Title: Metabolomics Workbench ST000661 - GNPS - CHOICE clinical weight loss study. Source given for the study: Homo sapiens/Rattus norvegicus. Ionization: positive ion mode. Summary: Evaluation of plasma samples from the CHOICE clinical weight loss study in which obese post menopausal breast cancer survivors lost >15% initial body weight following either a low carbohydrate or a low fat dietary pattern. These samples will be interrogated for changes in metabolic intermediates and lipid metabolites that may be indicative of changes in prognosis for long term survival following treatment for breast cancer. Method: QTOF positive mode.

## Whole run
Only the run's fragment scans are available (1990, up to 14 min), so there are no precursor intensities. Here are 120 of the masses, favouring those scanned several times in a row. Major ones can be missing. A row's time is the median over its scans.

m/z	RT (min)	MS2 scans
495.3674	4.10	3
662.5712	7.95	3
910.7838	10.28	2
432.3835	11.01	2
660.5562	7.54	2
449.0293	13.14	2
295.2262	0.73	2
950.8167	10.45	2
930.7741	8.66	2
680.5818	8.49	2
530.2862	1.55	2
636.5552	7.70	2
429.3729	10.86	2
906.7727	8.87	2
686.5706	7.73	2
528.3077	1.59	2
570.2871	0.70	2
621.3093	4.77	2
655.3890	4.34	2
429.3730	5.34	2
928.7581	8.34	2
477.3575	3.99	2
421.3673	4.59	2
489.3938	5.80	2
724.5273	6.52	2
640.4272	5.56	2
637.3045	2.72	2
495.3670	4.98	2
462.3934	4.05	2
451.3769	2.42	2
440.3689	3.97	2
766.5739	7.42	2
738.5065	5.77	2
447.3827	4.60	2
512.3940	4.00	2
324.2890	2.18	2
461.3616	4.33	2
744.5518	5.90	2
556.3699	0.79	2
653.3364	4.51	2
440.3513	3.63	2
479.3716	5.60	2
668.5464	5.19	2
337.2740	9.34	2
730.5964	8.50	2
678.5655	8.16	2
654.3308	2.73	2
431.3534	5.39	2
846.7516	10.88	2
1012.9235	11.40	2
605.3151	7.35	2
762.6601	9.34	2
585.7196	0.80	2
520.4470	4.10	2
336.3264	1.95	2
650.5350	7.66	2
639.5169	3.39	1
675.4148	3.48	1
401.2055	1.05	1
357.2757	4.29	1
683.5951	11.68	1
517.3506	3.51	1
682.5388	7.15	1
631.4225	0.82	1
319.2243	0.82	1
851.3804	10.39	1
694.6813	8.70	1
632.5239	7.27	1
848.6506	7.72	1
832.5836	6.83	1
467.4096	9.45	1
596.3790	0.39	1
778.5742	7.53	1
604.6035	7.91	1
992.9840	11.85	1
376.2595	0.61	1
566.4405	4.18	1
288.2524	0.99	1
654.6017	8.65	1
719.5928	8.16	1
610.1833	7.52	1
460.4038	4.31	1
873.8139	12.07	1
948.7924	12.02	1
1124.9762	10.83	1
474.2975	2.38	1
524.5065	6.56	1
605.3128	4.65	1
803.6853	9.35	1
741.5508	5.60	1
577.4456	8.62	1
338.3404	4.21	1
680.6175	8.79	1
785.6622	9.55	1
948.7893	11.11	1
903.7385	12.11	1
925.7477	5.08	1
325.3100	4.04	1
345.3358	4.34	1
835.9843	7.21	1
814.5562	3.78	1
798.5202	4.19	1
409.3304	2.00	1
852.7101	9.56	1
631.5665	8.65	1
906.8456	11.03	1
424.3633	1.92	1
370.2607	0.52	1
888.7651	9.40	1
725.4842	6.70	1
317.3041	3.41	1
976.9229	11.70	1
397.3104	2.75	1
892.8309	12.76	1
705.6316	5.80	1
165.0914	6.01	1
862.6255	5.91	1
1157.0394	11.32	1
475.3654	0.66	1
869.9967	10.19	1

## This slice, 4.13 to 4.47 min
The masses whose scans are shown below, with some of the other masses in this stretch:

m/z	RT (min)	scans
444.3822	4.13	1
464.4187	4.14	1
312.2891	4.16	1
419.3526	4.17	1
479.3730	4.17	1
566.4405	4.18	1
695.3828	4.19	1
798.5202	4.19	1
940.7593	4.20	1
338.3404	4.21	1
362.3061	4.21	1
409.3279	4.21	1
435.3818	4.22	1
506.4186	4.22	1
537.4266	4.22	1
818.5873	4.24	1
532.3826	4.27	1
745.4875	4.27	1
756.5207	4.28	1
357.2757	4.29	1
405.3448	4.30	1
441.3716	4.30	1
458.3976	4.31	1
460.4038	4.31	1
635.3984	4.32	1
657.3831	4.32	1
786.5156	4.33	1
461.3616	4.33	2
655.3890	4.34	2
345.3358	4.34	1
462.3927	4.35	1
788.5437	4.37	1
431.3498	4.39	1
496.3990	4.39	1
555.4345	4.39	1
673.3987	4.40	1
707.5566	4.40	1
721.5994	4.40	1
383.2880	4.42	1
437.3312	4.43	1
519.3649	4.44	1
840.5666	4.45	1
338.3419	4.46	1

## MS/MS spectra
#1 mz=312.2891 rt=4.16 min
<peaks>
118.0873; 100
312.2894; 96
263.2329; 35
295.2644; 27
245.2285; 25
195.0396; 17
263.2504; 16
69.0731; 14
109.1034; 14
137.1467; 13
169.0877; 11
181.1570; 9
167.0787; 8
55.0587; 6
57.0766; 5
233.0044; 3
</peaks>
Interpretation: Composition C19H38NO2+; not identified further.

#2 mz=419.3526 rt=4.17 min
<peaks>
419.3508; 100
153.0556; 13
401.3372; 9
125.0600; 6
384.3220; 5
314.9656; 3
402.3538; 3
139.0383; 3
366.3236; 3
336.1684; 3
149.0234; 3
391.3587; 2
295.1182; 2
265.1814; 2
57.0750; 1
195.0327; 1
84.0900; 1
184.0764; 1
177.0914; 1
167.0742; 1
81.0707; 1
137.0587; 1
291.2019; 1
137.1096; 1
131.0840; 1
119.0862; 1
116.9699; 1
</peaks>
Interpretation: Ion formula probably C27H47O3+.

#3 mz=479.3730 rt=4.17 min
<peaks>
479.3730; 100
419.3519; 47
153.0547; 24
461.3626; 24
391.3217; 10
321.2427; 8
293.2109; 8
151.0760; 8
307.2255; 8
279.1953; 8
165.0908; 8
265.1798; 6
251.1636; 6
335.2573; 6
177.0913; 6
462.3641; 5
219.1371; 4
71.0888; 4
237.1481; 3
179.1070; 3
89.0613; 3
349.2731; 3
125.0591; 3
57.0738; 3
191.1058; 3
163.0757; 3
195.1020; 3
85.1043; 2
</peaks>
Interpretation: Ion C29H51O5+, likely [M+H]+ of C29H50O5; structure open. Estimated probability 0.84.
Peak formulas, by exact mass:
- m/z 125.0591 C7H9O2+
- m/z 151.0760 C9H11O2+
- m/z 153.0547 C8H9O3+
- m/z 163.0757 C10H11O2+
- m/z 165.0908 C10H13O2+
- m/z 177.0913 C11H13O2+
- m/z 179.1070 C11H15O2+
- m/z 195.1020 C11H15O3+
- m/z 219.1371 C14H19O2+
- m/z 237.1481 C14H21O3+
- m/z 251.1636 C15H23O3+
- m/z 265.1798 C16H25O3+
- m/z 279.1953 C17H27O3+
- m/z 293.2109 C18H29O3+
- m/z 307.2255 C19H31O3+
- m/z 321.2427 C20H33O3+
- m/z 335.2573 C21H35O3+
- m/z 349.2731 C22H37O3+
- m/z 391.3217 C25H43O3+
- m/z 419.3519 C27H47O3+
- m/z 461.3626 C29H49O4+
- m/z 479.3730 C29H51O5+ precursor

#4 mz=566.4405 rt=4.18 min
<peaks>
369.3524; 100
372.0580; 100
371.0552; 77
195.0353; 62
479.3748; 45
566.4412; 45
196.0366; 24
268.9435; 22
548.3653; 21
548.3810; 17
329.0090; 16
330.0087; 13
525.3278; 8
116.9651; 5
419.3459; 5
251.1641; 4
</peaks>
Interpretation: Ion formula probably C33H60NO6+. This scan alone may not settle the call. Much of the strong signal is not assigned to this ion.

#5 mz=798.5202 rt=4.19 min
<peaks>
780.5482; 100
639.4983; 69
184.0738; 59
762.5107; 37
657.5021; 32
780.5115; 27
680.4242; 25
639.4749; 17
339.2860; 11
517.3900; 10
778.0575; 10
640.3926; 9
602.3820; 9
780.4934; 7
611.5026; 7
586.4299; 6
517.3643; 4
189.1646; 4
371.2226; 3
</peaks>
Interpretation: Losses from the precursor: H2O to 780.5115, C2H8NO4P to 657.5021.

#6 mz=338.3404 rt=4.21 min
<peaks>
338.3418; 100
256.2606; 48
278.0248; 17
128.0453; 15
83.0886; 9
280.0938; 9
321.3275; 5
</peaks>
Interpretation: Ion formula probably C22H44NO+. This scan alone may not settle the call.

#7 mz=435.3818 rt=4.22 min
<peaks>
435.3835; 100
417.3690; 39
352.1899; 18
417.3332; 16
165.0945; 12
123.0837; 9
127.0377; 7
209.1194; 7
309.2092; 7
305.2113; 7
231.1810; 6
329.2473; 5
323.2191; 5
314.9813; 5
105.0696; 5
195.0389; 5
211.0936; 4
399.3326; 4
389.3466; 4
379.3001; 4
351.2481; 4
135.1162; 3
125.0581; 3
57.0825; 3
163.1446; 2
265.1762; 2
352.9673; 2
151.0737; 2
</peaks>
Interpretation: Ion formula probably C28H51O3+. This scan alone may not settle the call.

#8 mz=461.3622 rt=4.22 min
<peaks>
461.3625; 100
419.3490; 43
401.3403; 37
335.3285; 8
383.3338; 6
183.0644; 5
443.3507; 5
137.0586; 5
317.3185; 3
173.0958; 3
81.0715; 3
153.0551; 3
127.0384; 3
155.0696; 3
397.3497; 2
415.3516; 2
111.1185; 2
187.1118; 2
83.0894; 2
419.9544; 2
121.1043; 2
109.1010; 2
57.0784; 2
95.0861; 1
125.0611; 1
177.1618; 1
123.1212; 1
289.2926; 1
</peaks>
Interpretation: Ion formula probably C29H49O4+. This scan alone may not settle the call.

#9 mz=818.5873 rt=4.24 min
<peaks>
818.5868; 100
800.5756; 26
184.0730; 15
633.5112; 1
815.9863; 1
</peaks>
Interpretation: Ion formula probably C44H85NO10P+. This scan alone may not settle the call.

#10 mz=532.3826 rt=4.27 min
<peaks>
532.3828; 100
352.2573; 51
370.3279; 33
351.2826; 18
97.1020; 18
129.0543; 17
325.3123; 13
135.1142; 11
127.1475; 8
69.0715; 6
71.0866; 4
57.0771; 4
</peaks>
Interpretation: Fragments with one fitting formula: 127.1475 C9H19+, 97.1020 C7H13+, 71.0866 C5H11+.

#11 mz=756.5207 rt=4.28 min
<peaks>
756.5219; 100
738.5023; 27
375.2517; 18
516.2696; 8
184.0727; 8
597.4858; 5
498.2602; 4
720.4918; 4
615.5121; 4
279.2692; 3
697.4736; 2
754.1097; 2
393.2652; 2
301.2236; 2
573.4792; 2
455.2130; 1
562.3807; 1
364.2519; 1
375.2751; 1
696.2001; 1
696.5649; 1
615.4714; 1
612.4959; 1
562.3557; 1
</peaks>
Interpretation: Composition C41H75NO9P+; not identified further.

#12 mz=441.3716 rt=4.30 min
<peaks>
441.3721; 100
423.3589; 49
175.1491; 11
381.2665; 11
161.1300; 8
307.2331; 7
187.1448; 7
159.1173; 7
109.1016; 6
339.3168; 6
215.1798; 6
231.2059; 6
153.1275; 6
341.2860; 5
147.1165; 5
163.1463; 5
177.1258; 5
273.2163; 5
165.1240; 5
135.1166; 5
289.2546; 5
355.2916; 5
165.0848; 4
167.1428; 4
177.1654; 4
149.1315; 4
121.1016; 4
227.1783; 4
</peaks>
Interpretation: Composition C30H49O2+; not identified further.

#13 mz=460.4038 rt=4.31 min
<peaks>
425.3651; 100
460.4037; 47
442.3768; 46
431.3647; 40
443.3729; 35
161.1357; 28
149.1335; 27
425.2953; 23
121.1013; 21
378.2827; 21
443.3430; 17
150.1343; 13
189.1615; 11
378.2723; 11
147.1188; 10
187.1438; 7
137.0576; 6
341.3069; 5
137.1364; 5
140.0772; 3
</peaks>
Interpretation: Fragments with one fitting formula: 149.1335 C11H17+, 121.1013 C9H13+.

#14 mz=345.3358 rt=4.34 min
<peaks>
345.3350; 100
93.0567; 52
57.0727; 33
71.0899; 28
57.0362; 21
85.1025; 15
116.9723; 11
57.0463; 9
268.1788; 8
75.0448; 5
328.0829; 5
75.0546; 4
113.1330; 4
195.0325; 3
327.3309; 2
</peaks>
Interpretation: Fragments with one fitting formula: 113.1330 C8H17+, 75.0546 C2H7N2O+, 75.0448 C3H7O2+.

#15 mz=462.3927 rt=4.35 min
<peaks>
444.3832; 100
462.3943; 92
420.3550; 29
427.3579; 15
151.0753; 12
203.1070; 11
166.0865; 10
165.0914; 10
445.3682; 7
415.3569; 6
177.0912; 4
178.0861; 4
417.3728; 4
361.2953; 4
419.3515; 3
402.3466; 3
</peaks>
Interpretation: Composition C29H52NO3+; not identified further. Estimated probability 0.94.
Peak formulas, by exact mass:
- m/z 151.0753 C9H11O2+
- m/z 165.0914 C10H13O2+
- m/z 166.0865 C9H12NO2+
- m/z 177.0912 C11H13O2+
- m/z 178.0861 C10H12NO2+
- m/z 203.1070 C13H15O2+
- m/z 415.3569 C28H47O2+
- m/z 427.3579 C29H47O2+
- m/z 444.3832 C29H50NO2+
- m/z 445.3682 C29H49O3+
- m/z 462.3943 C29H52NO3+ precursor

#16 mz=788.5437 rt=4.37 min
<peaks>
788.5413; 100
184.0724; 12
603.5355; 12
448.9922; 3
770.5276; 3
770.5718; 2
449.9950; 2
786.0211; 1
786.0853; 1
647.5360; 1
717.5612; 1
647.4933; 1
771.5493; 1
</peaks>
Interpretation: Level 3: PS 36:2 | C42H78NO10P | [M+H]+.
Peak formulas, by exact mass:
- m/z 603.5355 C39H71O4+
- m/z 647.5360 C37H76O6P+
- m/z 788.5413 C42H79NO10P+ precursor

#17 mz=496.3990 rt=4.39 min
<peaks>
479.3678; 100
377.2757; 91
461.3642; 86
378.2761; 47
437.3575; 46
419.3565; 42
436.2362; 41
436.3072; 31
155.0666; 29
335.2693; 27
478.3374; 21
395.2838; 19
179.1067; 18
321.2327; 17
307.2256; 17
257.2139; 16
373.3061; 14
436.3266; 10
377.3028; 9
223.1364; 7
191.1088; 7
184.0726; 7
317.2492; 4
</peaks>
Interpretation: Ion formula probably C29H54NO5+. This ion alone may not settle the call.

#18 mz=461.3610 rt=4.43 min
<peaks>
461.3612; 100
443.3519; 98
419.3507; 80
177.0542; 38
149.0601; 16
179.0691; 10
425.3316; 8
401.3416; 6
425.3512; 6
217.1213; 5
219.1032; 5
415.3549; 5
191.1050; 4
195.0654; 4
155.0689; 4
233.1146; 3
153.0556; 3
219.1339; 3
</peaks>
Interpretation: Ion C29H49O4+, likely [M+H]+ of C29H48O4; structure open. Estimated probability 0.83.
Chance of each structure for C29H48O4 [M+H]+:
- Cc1c(O)c(C)c(C(=O)O)c2c1CCC(C)(CCCC(C)CCCC(C)CCCC(C)C)O2 (0.06)
- Cc1c(C)c2c(c(C(=O)O)c1O)CCC(C)(CCCC(C)CCCC(C)CCCC(C)C)O2 (0.05)
- not listed (0.89)
Peak formulas, by exact mass:
- m/z 149.0601 C9H9O2+
- m/z 177.0542 C10H9O3+
- m/z 195.0654 C10H11O4+
- m/z 219.1032 C13H15O3+
- m/z 401.3416 C27H45O2+
- m/z 419.3507 C27H47O3+
- m/z 443.3519 C29H47O3+
- m/z 461.3612 C29H49O4+ precursor

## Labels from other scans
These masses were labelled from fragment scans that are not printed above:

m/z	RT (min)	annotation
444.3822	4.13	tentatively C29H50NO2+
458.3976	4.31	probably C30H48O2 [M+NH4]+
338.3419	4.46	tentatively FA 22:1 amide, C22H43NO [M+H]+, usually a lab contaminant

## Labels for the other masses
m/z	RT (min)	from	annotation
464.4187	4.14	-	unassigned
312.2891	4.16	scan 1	probably C19H38NO2+
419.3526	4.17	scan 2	tentatively C27H47O3+
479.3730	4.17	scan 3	probably C29H50O5 [M+H]+
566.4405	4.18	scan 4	tentatively C33H60NO6+ (the spectrum may be mixed)
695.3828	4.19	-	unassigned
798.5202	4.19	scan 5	unassigned
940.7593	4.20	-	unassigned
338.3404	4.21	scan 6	tentatively C22H44NO+
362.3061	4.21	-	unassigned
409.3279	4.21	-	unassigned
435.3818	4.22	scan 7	tentatively C28H51O3+
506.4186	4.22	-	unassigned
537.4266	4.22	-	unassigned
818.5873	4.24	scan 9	tentatively C44H85NO10P+
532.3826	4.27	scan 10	unassigned
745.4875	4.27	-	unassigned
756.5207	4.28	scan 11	probably C41H75NO9P+
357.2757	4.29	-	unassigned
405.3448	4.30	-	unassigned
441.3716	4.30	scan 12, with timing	probably [M+H]+ of the molecule that gives 458.3976 (C30H48O2)
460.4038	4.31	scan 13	unassigned
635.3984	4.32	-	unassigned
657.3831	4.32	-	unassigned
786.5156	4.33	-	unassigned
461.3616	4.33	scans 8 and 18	probably C29H48O4 [M+H]+
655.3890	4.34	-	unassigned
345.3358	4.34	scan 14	unassigned
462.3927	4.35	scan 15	C29H52NO3+
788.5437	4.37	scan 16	PS 36:2, C42H78NO10P [M+H]+
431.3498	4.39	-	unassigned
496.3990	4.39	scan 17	tentatively C29H54NO5+
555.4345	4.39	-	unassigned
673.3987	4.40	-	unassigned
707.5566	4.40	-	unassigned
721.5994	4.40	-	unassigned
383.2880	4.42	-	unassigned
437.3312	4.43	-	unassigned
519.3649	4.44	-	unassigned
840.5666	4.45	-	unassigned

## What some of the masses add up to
- At 4.31 min, 2 masses probably come from one molecule, C30H48O2: 458.3976 [M+NH4]+ and 441.3716 [M+H]+.